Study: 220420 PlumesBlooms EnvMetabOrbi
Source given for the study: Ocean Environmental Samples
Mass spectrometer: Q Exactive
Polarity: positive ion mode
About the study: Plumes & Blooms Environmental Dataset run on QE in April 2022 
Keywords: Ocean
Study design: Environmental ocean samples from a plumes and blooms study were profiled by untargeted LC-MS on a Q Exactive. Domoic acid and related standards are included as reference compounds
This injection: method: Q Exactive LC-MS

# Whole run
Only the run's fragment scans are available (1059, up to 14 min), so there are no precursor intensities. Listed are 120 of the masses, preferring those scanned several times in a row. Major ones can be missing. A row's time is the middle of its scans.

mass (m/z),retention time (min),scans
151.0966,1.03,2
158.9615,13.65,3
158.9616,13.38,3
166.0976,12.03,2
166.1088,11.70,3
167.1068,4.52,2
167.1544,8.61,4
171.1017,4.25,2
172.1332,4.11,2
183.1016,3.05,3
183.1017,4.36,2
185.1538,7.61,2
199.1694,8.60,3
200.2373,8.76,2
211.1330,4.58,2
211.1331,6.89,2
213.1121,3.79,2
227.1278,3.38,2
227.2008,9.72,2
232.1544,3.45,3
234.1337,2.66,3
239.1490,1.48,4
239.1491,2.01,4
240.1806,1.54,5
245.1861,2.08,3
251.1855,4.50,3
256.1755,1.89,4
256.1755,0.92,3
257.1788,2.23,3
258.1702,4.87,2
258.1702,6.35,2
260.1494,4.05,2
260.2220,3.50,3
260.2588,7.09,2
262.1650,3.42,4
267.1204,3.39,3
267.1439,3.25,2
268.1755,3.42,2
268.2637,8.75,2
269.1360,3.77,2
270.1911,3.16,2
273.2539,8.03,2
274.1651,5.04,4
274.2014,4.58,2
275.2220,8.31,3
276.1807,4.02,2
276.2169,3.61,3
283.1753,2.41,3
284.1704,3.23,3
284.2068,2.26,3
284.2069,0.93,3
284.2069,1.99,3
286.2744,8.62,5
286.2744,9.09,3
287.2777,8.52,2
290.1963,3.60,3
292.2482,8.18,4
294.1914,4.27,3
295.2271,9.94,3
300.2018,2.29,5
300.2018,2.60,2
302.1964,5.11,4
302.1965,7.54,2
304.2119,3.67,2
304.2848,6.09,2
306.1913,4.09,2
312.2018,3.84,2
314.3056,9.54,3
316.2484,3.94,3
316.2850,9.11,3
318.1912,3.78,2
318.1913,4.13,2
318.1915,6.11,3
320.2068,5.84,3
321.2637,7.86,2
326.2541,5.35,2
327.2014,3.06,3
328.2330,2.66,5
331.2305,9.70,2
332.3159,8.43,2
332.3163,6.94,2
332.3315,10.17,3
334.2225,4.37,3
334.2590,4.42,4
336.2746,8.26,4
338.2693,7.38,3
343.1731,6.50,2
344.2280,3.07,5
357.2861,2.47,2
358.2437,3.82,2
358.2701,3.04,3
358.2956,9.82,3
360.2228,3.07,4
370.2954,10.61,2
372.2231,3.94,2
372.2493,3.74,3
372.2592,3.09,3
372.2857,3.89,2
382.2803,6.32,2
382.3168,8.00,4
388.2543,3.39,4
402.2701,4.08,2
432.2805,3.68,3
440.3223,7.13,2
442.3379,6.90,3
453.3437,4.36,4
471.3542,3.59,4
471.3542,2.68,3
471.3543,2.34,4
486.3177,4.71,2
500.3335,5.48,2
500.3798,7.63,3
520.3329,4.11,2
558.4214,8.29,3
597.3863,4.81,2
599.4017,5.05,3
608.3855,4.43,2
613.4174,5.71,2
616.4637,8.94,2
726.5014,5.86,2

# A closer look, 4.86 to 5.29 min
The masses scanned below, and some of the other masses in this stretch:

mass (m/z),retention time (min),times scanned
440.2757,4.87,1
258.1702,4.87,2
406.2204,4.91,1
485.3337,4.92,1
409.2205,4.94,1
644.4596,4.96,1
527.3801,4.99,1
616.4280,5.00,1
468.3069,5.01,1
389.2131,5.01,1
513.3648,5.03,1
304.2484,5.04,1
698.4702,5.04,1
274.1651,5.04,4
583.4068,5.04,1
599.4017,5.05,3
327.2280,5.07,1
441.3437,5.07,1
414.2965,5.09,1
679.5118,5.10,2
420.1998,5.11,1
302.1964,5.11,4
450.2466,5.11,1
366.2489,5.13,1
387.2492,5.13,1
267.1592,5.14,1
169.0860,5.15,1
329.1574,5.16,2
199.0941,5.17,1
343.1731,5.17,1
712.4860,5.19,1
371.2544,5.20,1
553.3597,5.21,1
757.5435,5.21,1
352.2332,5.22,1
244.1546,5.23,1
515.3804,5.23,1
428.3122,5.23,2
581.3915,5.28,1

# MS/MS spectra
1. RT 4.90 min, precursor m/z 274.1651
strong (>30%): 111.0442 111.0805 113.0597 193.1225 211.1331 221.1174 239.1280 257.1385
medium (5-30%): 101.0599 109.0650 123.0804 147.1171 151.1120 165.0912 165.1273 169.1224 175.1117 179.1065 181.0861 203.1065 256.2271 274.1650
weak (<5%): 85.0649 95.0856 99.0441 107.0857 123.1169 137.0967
The ion is C13H24NO5+.
Fragment ions: 274.1650 = precursor | 257.1385 = C13H21O5+ (NH3 lost) | 239.1280 = C13H19O4+ (H2O + NH3 lost) | 221.1174 = C13H17O3+ (2 H2O + NH3 lost) | 211.1331 = C12H19O3+ (CH5NO2 lost) | 203.1065 = C13H15O2+ | 193.1225 = C12H17O2+ | 181.0861 = C10H13O3+ | 179.1065 = C11H15O2+ | 175.1117 = C12H15O+ | 169.1224 = C10H17O2+ (C3H7NO3 lost) | 165.1273 = C11H17O+ (C2H7NO4 lost) | 165.0912 = C10H13O2+ | 151.1120 = C10H15O+ (C3H9NO4 lost) | 147.1171 = C11H15+ | 137.0967 = C9H13O+ (C4H11NO4 lost) | 123.1169 = C9H15+ (C4H9NO5 lost) | 123.0804 = C8H11O+ (C5H13NO4 lost) | 113.0597 = C6H9O2+ (C7H15NO3 lost) | 111.0805 = C7H11O+ (C6H13NO4 lost) | 111.0442 = C6H7O2+ (C7H17NO3 lost) | 109.0650 = C7H9O+ (C6H15NO4 lost) | 101.0599 = C5H9O2+ (C8H15NO3 lost) | 99.0441 = C5H7O2+ (C8H17NO3 lost) | 95.0856 = C7H11+ (C6H13NO5 lost) | 85.0649 = C5H9O+ (C8H15NO4 lost)

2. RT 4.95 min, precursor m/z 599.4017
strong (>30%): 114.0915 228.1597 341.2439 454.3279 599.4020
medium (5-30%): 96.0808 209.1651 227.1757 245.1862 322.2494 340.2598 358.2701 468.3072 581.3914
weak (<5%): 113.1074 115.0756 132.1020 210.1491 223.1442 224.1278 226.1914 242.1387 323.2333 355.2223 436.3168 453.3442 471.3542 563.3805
The ion is C30H55N4O8+. Likely class: Fatty Acyls.
Fragment ions: 599.4020 = precursor | 581.3914 = C30H53N4O7+ (H2O lost) | 468.3072 = C24H42N3O6+ (C6H13NO2 lost) | 454.3279 = C24H44N3O5+ (C6H11NO3 lost) | 453.3442 = C24H45N4O4+ (C6H10O4 lost) | 358.2701 = C18H36N3O4+ | 341.2439 = C18H33N2O4+ | 340.2598 = C18H34N3O3+ | 322.2494 = C18H32N3O2+ | 245.1862 = C12H25N2O3+ | 228.1597 = C12H22NO3+ | 227.1757 = C12H23N2O2+ | 209.1651 = C12H21N2O+ | 132.1020 = C6H14NO2+ | 114.0915 = C6H12NO+ | 96.0808 = C6H10N+

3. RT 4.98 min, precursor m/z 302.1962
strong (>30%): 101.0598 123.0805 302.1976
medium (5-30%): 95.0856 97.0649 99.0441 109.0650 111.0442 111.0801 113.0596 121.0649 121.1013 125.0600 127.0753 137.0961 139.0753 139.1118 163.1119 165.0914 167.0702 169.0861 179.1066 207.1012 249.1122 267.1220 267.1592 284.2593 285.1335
Likely formula C15H24O5 ([M+NH4]+, ion C15H28NO5+).
Fragment ions: 302.1976 = precursor | 267.1592 = C15H23O4+ (H2O + NH3 lost) | 207.1012 = C12H15O3+ | 169.0861 = C9H13O3+ (C6H15NO2 lost) | 165.0914 = C10H13O2+ | 163.1119 = C11H15O+ | 139.1118 = C9H15O+ (C6H13NO4 lost) | 139.0753 = C8H11O2+ (C7H17NO3 lost) | 137.0961 = C9H13O+ (C6H15NO4 lost) | 127.0753 = C7H11O2+ (C8H17NO3 lost) | 125.0600 = C7H9O2+ (C8H19NO3 lost) | 123.0805 = C8H11O+ (C7H17NO4 lost) | 121.1013 = C9H13+ (C6H15NO5 lost) | 121.0649 = C8H9O+ | 113.0596 = C6H9O2+ (C9H19NO3 lost) | 111.0801 = C7H11O+ (C8H17NO4 lost) | 111.0442 = C6H7O2+ (C9H21NO3 lost) | 109.0650 = C7H9O+ (C8H19NO4 lost) | 101.0598 = C5H9O2+ | 99.0441 = C5H7O2+ | 97.0649 = C6H9O+ | 95.0856 = C7H11+

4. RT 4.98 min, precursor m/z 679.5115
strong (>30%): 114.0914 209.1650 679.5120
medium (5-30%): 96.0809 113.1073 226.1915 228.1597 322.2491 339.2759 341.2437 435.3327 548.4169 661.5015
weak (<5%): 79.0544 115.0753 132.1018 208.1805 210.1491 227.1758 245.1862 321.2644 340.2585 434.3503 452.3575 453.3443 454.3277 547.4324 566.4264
The ion is C36H67N6O6+. Likely class: Lactams.
Fragment ions: 679.5120 = precursor | 661.5015 = C36H65N6O5+ (H2O lost) | 566.4264 = C30H56N5O5+ (C6H11NO lost) | 548.4169 = C30H54N5O4+ (C6H13NO2 lost) | 435.3327 = C24H43N4O3+ | 434.3503 = C24H44N5O2+ | 341.2437 = C18H33N2O4+ | 339.2759 = C18H35N4O2+ | 322.2491 = C18H32N3O2+ | 228.1597 = C12H22NO3+ | 227.1758 = C12H23N2O2+ | 226.1915 = C12H24N3O+ | 209.1650 = C12H21N2O+ | 208.1805 = C12H22N3+ | 114.0914 = C6H12NO+ | 113.1073 = C6H13N2+ | 96.0809 = C6H10N+

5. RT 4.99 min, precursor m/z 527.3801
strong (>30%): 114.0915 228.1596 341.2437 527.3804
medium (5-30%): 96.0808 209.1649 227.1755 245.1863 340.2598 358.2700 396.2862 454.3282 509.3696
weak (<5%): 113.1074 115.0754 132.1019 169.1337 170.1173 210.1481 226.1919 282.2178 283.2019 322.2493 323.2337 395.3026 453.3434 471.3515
Likely formula C27H50N4O6 ([M+H]+, ion C27H51N4O6+). Likely class: Fatty Acyls.
Fragment ions: 527.3804 = precursor | 509.3696 = C27H49N4O5+ (H2O lost) | 454.3282 = C24H44N3O5+ (C3H7NO lost) | 453.3434 = C24H45N4O4+ (C3H6O2 lost) | 396.2862 = C21H38N3O4+ (C6H13NO2 lost) | 358.2700 = C18H36N3O4+ (C9H15NO2 lost) | 341.2437 = C18H33N2O4+ (C9H18N2O2 lost) | 340.2598 = C18H34N3O3+ (C9H17NO3 lost) | 322.2493 = C18H32N3O2+ | 245.1863 = C12H25N2O3+ | 228.1596 = C12H22NO3+ | 227.1755 = C12H23N2O2+ | 209.1649 = C12H21N2O+ | 114.0915 = C6H12NO+ | 96.0808 = C6H10N+
Possible structures for C27H50N4O6 [M+H]+ (probability): CCC(=O)NCCCCCC(=O)NCCCCCC(=O)NCCCCCC(=O)NCCCCCC(=O)O (in silico) (22%) | other (78%)

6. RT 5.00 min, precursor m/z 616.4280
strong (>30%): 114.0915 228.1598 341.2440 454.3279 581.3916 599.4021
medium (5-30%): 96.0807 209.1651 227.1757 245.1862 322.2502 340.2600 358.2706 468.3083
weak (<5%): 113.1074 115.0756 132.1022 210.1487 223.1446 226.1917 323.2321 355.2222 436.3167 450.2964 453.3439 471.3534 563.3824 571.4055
Best ion formula, uncertain: C30H58N5O8+.
Fragment ions: 599.4021 = C30H55N4O8+ (NH3 lost) | 581.3916 = C30H53N4O7+ (H2O + NH3 lost) | 471.3534 = C24H47N4O5+ (C6H11NO3 lost) | 468.3083 = C24H42N3O6+ (C6H16N2O2 lost) | 454.3279 = C24H44N3O5+ (C6H14N2O3 lost) | 358.2706 = C18H36N3O4+ | 341.2440 = C18H33N2O4+ | 340.2600 = C18H34N3O3+ | 322.2502 = C18H32N3O2+ | 245.1862 = C12H25N2O3+ | 228.1598 = C12H22NO3+ | 227.1757 = C12H23N2O2+ | 209.1651 = C12H21N2O+ | 114.0915 = C6H12NO+ | 96.0807 = C6H10N+

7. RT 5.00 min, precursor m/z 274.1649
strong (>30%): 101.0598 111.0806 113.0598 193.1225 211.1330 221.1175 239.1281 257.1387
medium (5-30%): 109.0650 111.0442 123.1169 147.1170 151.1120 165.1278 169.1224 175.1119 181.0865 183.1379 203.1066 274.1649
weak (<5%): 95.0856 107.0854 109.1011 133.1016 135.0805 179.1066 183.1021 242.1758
The ion is C13H24NO5+.
Fragment ions: 274.1649 = precursor | 257.1387 = C13H21O5+ (NH3 lost) | 239.1281 = C13H19O4+ (H2O + NH3 lost) | 221.1175 = C13H17O3+ (2 H2O + NH3 lost) | 211.1330 = C12H19O3+ (CH5NO2 lost) | 203.1066 = C13H15O2+ | 193.1225 = C12H17O2+ | 183.1379 = C11H19O2+ (C2H5NO3 lost) | 183.1021 = C10H15O3+ (C3H9NO2 lost) | 181.0865 = C10H13O3+ | 179.1066 = C11H15O2+ | 175.1119 = C12H15O+ | 169.1224 = C10H17O2+ (C3H7NO3 lost) | 165.1278 = C11H17O+ (C2H7NO4 lost) | 151.1120 = C10H15O+ (C3H9NO4 lost) | 147.1170 = C11H15+ | 123.1169 = C9H15+ (C4H9NO5 lost) | 113.0598 = C6H9O2+ (C7H15NO3 lost) | 111.0806 = C7H11O+ (C6H13NO4 lost) | 111.0442 = C6H7O2+ (C7H17NO3 lost) | 109.0650 = C7H9O+ (C6H15NO4 lost) | 101.0598 = C5H9O2+ (C8H15NO3 lost)

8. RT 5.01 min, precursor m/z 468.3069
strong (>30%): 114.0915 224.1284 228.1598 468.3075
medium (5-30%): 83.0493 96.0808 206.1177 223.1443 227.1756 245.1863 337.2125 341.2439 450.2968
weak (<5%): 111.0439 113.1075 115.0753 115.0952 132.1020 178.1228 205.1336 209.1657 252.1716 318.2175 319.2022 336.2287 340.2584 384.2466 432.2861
The ion is C24H42N3O6+.
Fragment ions: 468.3075 = precursor | 450.2968 = C24H40N3O5+ (H2O lost) | 341.2439 = C18H33N2O4+ (C6H9NO2 lost) | 337.2125 = C18H29N2O4+ (C6H13NO2 lost) | 245.1863 = C12H25N2O3+ | 228.1598 = C12H22NO3+ | 227.1756 = C12H23N2O2+ | 224.1284 = C12H18NO3+ | 223.1443 = C12H19N2O2+ | 206.1177 = C12H16NO2+ | 132.1020 = C6H14NO2+ | 114.0915 = C6H12NO+ | 96.0808 = C6H10N+ | 83.0493 = C5H7O+

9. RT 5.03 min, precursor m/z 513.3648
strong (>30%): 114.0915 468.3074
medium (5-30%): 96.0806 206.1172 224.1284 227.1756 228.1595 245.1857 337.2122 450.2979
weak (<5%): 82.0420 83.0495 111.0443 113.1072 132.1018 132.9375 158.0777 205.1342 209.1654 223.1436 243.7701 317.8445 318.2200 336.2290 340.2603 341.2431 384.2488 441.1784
Best ion formula, uncertain: C26H49N4O6+.
Fragment ions: 468.3074 = C24H42N3O6+ (C2H7N lost) | 450.2979 = C24H40N3O5+ | 341.2431 = C18H33N2O4+ (C8H16N2O2 lost) | 337.2122 = C18H29N2O4+ (C8H20N2O2 lost) | 336.2290 = C18H30N3O3+ (C8H19NO3 lost) | 245.1857 = C12H25N2O3+ | 228.1595 = C12H22NO3+ | 227.1756 = C12H23N2O2+ | 224.1284 = C12H18NO3+ | 223.1436 = C12H19N2O2+ | 206.1172 = C12H16NO2+ | 114.0915 = C6H12NO+ | 96.0806 = C6H10N+
Possible structures for C26H48N4O6 [M+H]+ (probability): CC(=O)NCCCCCC(=O)NCCCCCC(=O)NCCCCCC(=O)NCCCCCC(=O)O (15%) | other (85%)

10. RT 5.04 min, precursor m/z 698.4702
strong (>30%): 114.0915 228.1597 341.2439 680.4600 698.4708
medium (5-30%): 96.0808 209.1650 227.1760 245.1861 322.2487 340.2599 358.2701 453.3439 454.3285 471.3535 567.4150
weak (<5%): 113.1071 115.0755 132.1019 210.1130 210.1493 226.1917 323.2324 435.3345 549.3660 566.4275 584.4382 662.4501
Neutral losses: H2O to 680.4600. Small ions: 114.0915 C6H12NO+, 96.0808 C6H10N+. No formula scored well. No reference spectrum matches.

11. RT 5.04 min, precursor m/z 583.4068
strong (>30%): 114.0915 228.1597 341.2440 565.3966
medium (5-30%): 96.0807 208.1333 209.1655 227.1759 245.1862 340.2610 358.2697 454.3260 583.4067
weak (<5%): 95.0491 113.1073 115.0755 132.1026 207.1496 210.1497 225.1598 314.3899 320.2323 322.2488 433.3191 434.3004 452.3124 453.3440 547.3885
Likely formula C30H54N4O7 ([M+H]+, ion C30H55N4O7+).
Fragment ions: 583.4067 = precursor | 565.3966 = C30H53N4O6+ (H2O lost) | 358.2697 = C18H36N3O4+ | 341.2440 = C18H33N2O4+ | 322.2488 = C18H32N3O2+ | 245.1862 = C12H25N2O3+ | 228.1597 = C12H22NO3+ | 227.1759 = C12H23N2O2+ | 209.1655 = C12H21N2O+ | 208.1333 = C12H18NO2+ | 114.0915 = C6H12NO+ | 113.1073 = C6H13N2+ | 96.0807 = C6H10N+ | 95.0491 = C6H7O+

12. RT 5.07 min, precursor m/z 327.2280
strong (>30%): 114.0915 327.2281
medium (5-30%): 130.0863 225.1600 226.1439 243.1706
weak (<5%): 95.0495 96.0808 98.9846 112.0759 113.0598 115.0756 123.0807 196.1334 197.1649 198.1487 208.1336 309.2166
The ion is C17H31N2O4+.
Fragment ions: 327.2281 = precursor | 243.1706 = C12H23N2O3+ (C5H8O lost) | 226.1439 = C12H20NO3+ (C5H11NO lost) | 225.1600 = C12H21N2O2+ (C5H10O2 lost) | 130.0863 = C6H12NO2+ (C11H19NO2 lost) | 114.0915 = C6H12NO+ | 112.0759 = C6H10NO+

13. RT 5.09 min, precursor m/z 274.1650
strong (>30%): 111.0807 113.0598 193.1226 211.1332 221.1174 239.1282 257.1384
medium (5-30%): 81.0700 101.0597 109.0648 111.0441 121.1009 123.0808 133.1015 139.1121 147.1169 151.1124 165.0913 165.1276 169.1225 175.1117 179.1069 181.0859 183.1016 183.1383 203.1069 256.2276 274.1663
Likely formula C13H20O5 ([M+NH4]+, ion C13H24NO5+).
Fragment ions: 274.1663 = precursor | 257.1384 = C13H21O5+ (NH3 lost) | 239.1282 = C13H19O4+ (H2O + NH3 lost) | 221.1174 = C13H17O3+ (2 H2O + NH3 lost) | 211.1332 = C12H19O3+ (CH5NO2 lost) | 203.1069 = C13H15O2+ | 193.1226 = C12H17O2+ | 183.1383 = C11H19O2+ (C2H5NO3 lost) | 183.1016 = C10H15O3+ (C3H9NO2 lost) | 181.0859 = C10H13O3+ | 179.1069 = C11H15O2+ | 175.1117 = C12H15O+ | 169.1225 = C10H17O2+ (C3H7NO3 lost) | 165.1276 = C11H17O+ (C2H7NO4 lost) | 165.0913 = C10H13O2+ | 151.1124 = C10H15O+ (C3H9NO4 lost) | 147.1169 = C11H15+ | 139.1121 = C9H15O+ (C4H9NO4 lost) | 133.1015 = C10H13+ | 123.0808 = C8H11O+ (C5H13NO4 lost) | 121.1009 = C9H13+ (C4H11NO5 lost) | 113.0598 = C6H9O2+ (C7H15NO3 lost) | 111.0807 = C7H11O+ (C6H13NO4 lost) | 111.0441 = C6H7O2+ (C7H17NO3 lost) | 109.0648 = C7H9O+ (C6H15NO4 lost) | 101.0597 = C5H9O2+ (C8H15NO3 lost) | 81.0700 = C6H9+ (C7H15NO5 lost)
Possible structures for C13H20O5 [M+NH4]+ (probability): CC1CC(C)(C2OC(=O)C(C)C(O)C2C)OC1=O (37%) | CC(=O)C1(C)CC2(O)CC(C)(C(C)=O)OC2(C)O1 (8%) | other (55%)

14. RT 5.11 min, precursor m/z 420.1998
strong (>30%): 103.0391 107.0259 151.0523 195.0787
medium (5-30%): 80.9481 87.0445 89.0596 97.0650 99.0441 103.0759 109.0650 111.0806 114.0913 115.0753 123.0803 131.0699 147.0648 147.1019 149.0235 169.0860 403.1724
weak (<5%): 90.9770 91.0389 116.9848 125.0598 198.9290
Best ion formula, uncertain: C20H31NNaO7+. This ion alone may not settle the call.
Fragment ions: 403.1724 = C20H28NaO7+ (NH3 lost) | 195.0787 = C12H12NaO+ | 169.0860 = C9H13O3+ | 149.0235 = C8H5O3+ | 147.1019 = C7H15O3+ | 147.0648 = C6H11O4+ | 131.0699 = C6H11O3+ | 125.0598 = C7H9O2+ | 123.0803 = C8H11O+ | 115.0753 = C6H11O2+ | 114.0913 = C6H12NO+ | 111.0806 = C7H11O+ | 109.0650 = C7H9O+ | 103.0759 = C5H11O2+ | 103.0391 = C4H7O3+ | 99.0441 = C5H7O2+ | 97.0650 = C6H9O+ | 89.0596 = C4H9O2+ | 87.0445 = C4H7O2+

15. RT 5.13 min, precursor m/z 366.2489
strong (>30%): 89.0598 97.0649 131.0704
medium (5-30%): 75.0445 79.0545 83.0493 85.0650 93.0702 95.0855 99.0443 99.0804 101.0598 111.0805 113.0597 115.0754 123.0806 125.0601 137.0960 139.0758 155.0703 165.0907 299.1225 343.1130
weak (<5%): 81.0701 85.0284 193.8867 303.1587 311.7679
Likely formula C17H32O7 ([M+NH4]+, ion C17H36NO7+).
Fragment ions: 165.0907 = C10H13O2+ | 155.0703 = C8H11O3+ | 139.0758 = C8H11O2+ | 137.0960 = C9H13O+ | 131.0704 = C6H11O3+ | 125.0601 = C7H9O2+ | 123.0806 = C8H11O+ | 115.0754 = C6H11O2+ | 113.0597 = C6H9O2+ | 111.0805 = C7H11O+ | 101.0598 = C5H9O2+ | 99.0804 = C6H11O+ | 99.0443 = C5H7O2+ | 97.0649 = C6H9O+ | 95.0855 = C7H11+ | 93.0702 = C7H9+ | 89.0598 = C4H9O2+ | 85.0650 = C5H9O+ | 83.0493 = C5H7O+ | 81.0701 = C6H9+ | 79.0545 = C6H7+ | 75.0445 = C3H7O2+

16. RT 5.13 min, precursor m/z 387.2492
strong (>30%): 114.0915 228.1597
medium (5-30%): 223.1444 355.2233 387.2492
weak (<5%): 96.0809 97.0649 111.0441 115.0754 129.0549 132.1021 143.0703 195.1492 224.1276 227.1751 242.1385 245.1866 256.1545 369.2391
Likely formula C19H34N2O6 ([M+H]+, ion C19H35N2O6+).
Fragment ions: 387.2492 = precursor | 355.2233 = C18H31N2O5+ (CH4O lost) | 245.1866 = C12H25N2O3+ (C7H10O3 lost) | 228.1597 = C12H22NO3+ (C7H13NO3 lost) | 227.1751 = C12H23N2O2+ (C7H12O4 lost) | 223.1444 = C12H19N2O2+ (C7H16O4 lost) | 115.0754 = C6H11O2+ | 114.0915 = C6H12NO+

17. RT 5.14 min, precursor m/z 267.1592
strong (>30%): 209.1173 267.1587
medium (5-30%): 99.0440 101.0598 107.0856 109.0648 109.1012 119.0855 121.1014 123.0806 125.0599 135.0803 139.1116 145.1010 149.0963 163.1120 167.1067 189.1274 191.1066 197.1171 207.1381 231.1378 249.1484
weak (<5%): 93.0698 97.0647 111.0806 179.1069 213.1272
Appears at about the same time as scan 3, and together they fit one molecule, C15H24O5, as [M+NH4]+ there and [M+H-H2O]+ here. That would make the ion C15H23O4+.
Fragment ions: 267.1587 = precursor | 249.1484 = C15H21O3+ (H2O lost) | 231.1378 = C15H19O2+ (2 H2O lost) | 213.1272 = C15H17O+ (3 H2O lost) | 209.1173 = C12H17O3+ (C3H6O lost) | 207.1381 = C13H19O2+ (C2H4O2 lost) | 197.1171 = C11H17O3+ (C4H6O lost) | 191.1066 = C12H15O2+ (C3H8O2 lost) | 189.1274 = C13H17O+ (C2H6O3 lost) | 179.1069 = C11H15O2+ (C4H8O2 lost) | 167.1067 = C10H15O2+ (C5H8O2 lost) | 163.1120 = C11H15O+ (C4H8O3 lost) | 149.0963 = C10H13O+ (C5H10O3 lost) | 145.1010 = C11H13+ (C4H10O4 lost) | 139.1116 = C9H15O+ (C6H8O3 lost) | 135.0803 = C9H11O+ (C6H12O3 lost) | 125.0599 = C7H9O2+ (C8H14O2 lost) | 123.0806 = C8H11O+ (C7H12O3 lost) | 121.1014 = C9H13+ (C6H10O4 lost) | 119.0855 = C9H11+ (C6H12O4 lost) | 111.0806 = C7H11O+ (C8H12O3 lost) | 109.1012 = C8H13+ (C7H10O4 lost) | 109.0648 = C7H9O+ (C8H14O3 lost) | 107.0856 = C8H11+ (C7H12O4 lost) | 101.0598 = C5H9O2+ (C10H14O2 lost) | 99.0440 = C5H7O2+ (C10H16O2 lost) | 97.0647 = C6H9O+ (C9H14O3 lost) | 93.0698 = C7H9+ (C8H14O4 lost)

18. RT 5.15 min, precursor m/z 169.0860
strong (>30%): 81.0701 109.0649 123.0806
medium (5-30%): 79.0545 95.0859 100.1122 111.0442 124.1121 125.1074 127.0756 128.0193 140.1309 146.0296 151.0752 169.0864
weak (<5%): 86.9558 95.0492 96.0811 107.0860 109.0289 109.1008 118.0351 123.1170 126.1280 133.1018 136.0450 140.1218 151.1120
The ion is C9H13O3+.
Fragment ions: 169.0864 = precursor | 151.0752 = C9H11O2+ (H2O lost) | 127.0756 = C7H11O2+ (C2H2O lost) | 123.0806 = C8H11O+ (CH2O2 lost) | 111.0442 = C6H7O2+ (C3H6O lost) | 109.0649 = C7H9O+ (C2H4O2 lost) | 95.0859 = C7H11+ (C2H2O3 lost) | 95.0492 = C6H7O+ (C3H6O2 lost) | 81.0701 = C6H9+ (C3H4O3 lost) | 79.0545 = C6H7+ (C3H6O3 lost)

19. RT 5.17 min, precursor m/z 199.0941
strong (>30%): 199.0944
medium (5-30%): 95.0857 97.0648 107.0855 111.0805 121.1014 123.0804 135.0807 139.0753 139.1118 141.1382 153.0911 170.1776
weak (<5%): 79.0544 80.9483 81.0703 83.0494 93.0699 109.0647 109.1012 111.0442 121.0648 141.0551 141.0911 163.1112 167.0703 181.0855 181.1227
Best ion formula, uncertain: C8H16NaO4+.
Fragment ions: 199.0944 = precursor | 141.0911 = C8H13O2+ | 139.0753 = C8H11O2+ | 123.0804 = C8H11O+ | 121.0648 = C8H9O+ | 111.0805 = C7H11O+ | 111.0442 = C6H7O2+ | 109.0647 = C7H9O+ | 107.0855 = C8H11+ | 97.0648 = C6H9O+ | 95.0857 = C7H11+ | 93.0699 = C7H9+ | 83.0494 = C5H7O+ | 81.0703 = C6H9+ | 79.0544 = C6H7+

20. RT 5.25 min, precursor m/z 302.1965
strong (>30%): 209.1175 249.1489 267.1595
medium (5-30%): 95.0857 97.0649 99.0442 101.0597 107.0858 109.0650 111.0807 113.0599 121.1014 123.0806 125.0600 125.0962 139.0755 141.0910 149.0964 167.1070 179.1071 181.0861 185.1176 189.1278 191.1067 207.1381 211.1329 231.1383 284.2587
The ion is C15H28NO5+.
Fragment ions: 267.1595 = C15H23O4+ (H2O + NH3 lost) | 249.1489 = C15H21O3+ (2 H2O + NH3 lost) | 231.1383 = C15H19O2+ | 211.1329 = C12H19O3+ (C3H9NO2 lost) | 209.1175 = C12H17O3+ | 207.1381 = C13H19O2+ | 191.1067 = C12H15O2+ | 189.1278 = C13H17O+ | 185.1176 = C10H17O3+ (C5H11NO2 lost) | 167.1070 = C10H15O2+ (C5H13NO3 lost) | 149.0964 = C10H13O+ | 141.0910 = C8H13O2+ (C7H15NO3 lost) | 139.0755 = C8H11O2+ (C7H17NO3 lost) | 125.0962 = C8H13O+ (C7H15NO4 lost) | 125.0600 = C7H9O2+ (C8H19NO3 lost) | 123.0806 = C8H11O+ (C7H17NO4 lost) | 121.1014 = C9H13+ (C6H15NO5 lost) | 113.0599 = C6H9O2+ (C9H19NO3 lost) | 111.0807 = C7H11O+ (C8H17NO4 lost) | 109.0650 = C7H9O+ (C8H19NO4 lost) | 107.0858 = C8H11+ (C7H17NO5 lost) | 101.0597 = C5H9O2+ | 99.0442 = C5H7O2+ | 97.0649 = C6H9O+ | 95.0857 = C7H11+

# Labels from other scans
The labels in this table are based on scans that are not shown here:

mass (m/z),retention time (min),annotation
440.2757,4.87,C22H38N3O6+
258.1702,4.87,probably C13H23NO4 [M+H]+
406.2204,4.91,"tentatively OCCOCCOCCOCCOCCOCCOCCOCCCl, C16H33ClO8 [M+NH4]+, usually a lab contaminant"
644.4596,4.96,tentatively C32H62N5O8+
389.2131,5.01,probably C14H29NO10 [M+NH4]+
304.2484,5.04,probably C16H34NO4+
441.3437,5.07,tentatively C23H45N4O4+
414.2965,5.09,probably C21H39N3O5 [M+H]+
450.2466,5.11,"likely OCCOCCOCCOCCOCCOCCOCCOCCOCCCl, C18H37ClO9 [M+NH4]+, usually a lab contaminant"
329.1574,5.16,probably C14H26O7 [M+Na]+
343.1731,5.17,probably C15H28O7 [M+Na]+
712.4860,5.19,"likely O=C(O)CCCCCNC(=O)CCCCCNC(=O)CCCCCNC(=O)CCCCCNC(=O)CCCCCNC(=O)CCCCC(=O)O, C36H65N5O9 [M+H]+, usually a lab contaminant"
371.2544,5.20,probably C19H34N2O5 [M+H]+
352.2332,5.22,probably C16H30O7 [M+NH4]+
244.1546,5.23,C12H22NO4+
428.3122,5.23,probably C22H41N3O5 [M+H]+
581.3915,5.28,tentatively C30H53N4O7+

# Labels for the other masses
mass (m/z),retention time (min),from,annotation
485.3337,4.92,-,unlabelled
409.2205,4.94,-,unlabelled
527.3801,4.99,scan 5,probably C27H50N4O6 [M+H]+
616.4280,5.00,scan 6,tentatively C30H58N5O8+
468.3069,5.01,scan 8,C24H42N3O6+
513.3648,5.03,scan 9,tentatively C26H49N4O6+
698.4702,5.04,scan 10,unlabelled
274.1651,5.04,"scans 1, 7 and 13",probably C13H20O5 [M+NH4]+
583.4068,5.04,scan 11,probably C30H54N4O7 [M+H]+
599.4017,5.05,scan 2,C30H55N4O8+
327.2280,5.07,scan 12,C17H31N2O4+
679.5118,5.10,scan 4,C36H67N6O6+
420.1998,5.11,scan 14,tentatively C20H31NNaO7+
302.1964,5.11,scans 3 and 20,probably C15H24O5 [M+NH4]+
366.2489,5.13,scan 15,probably C17H32O7 [M+NH4]+
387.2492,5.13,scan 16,probably C19H34N2O6 [M+H]+
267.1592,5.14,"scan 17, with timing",probably [M+H-H2O]+ of the molecule that gives 302.1964 (C15H24O5)
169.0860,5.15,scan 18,C9H13O3+
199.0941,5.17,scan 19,tentatively C8H16NaO4+
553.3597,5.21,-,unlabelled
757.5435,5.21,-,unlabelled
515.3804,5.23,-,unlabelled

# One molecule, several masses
- At 5.11 min, 2 masses probably come from one molecule, C15H24O5: 302.1964 [M+NH4]+ and 267.1592 [M+H-H2O]+.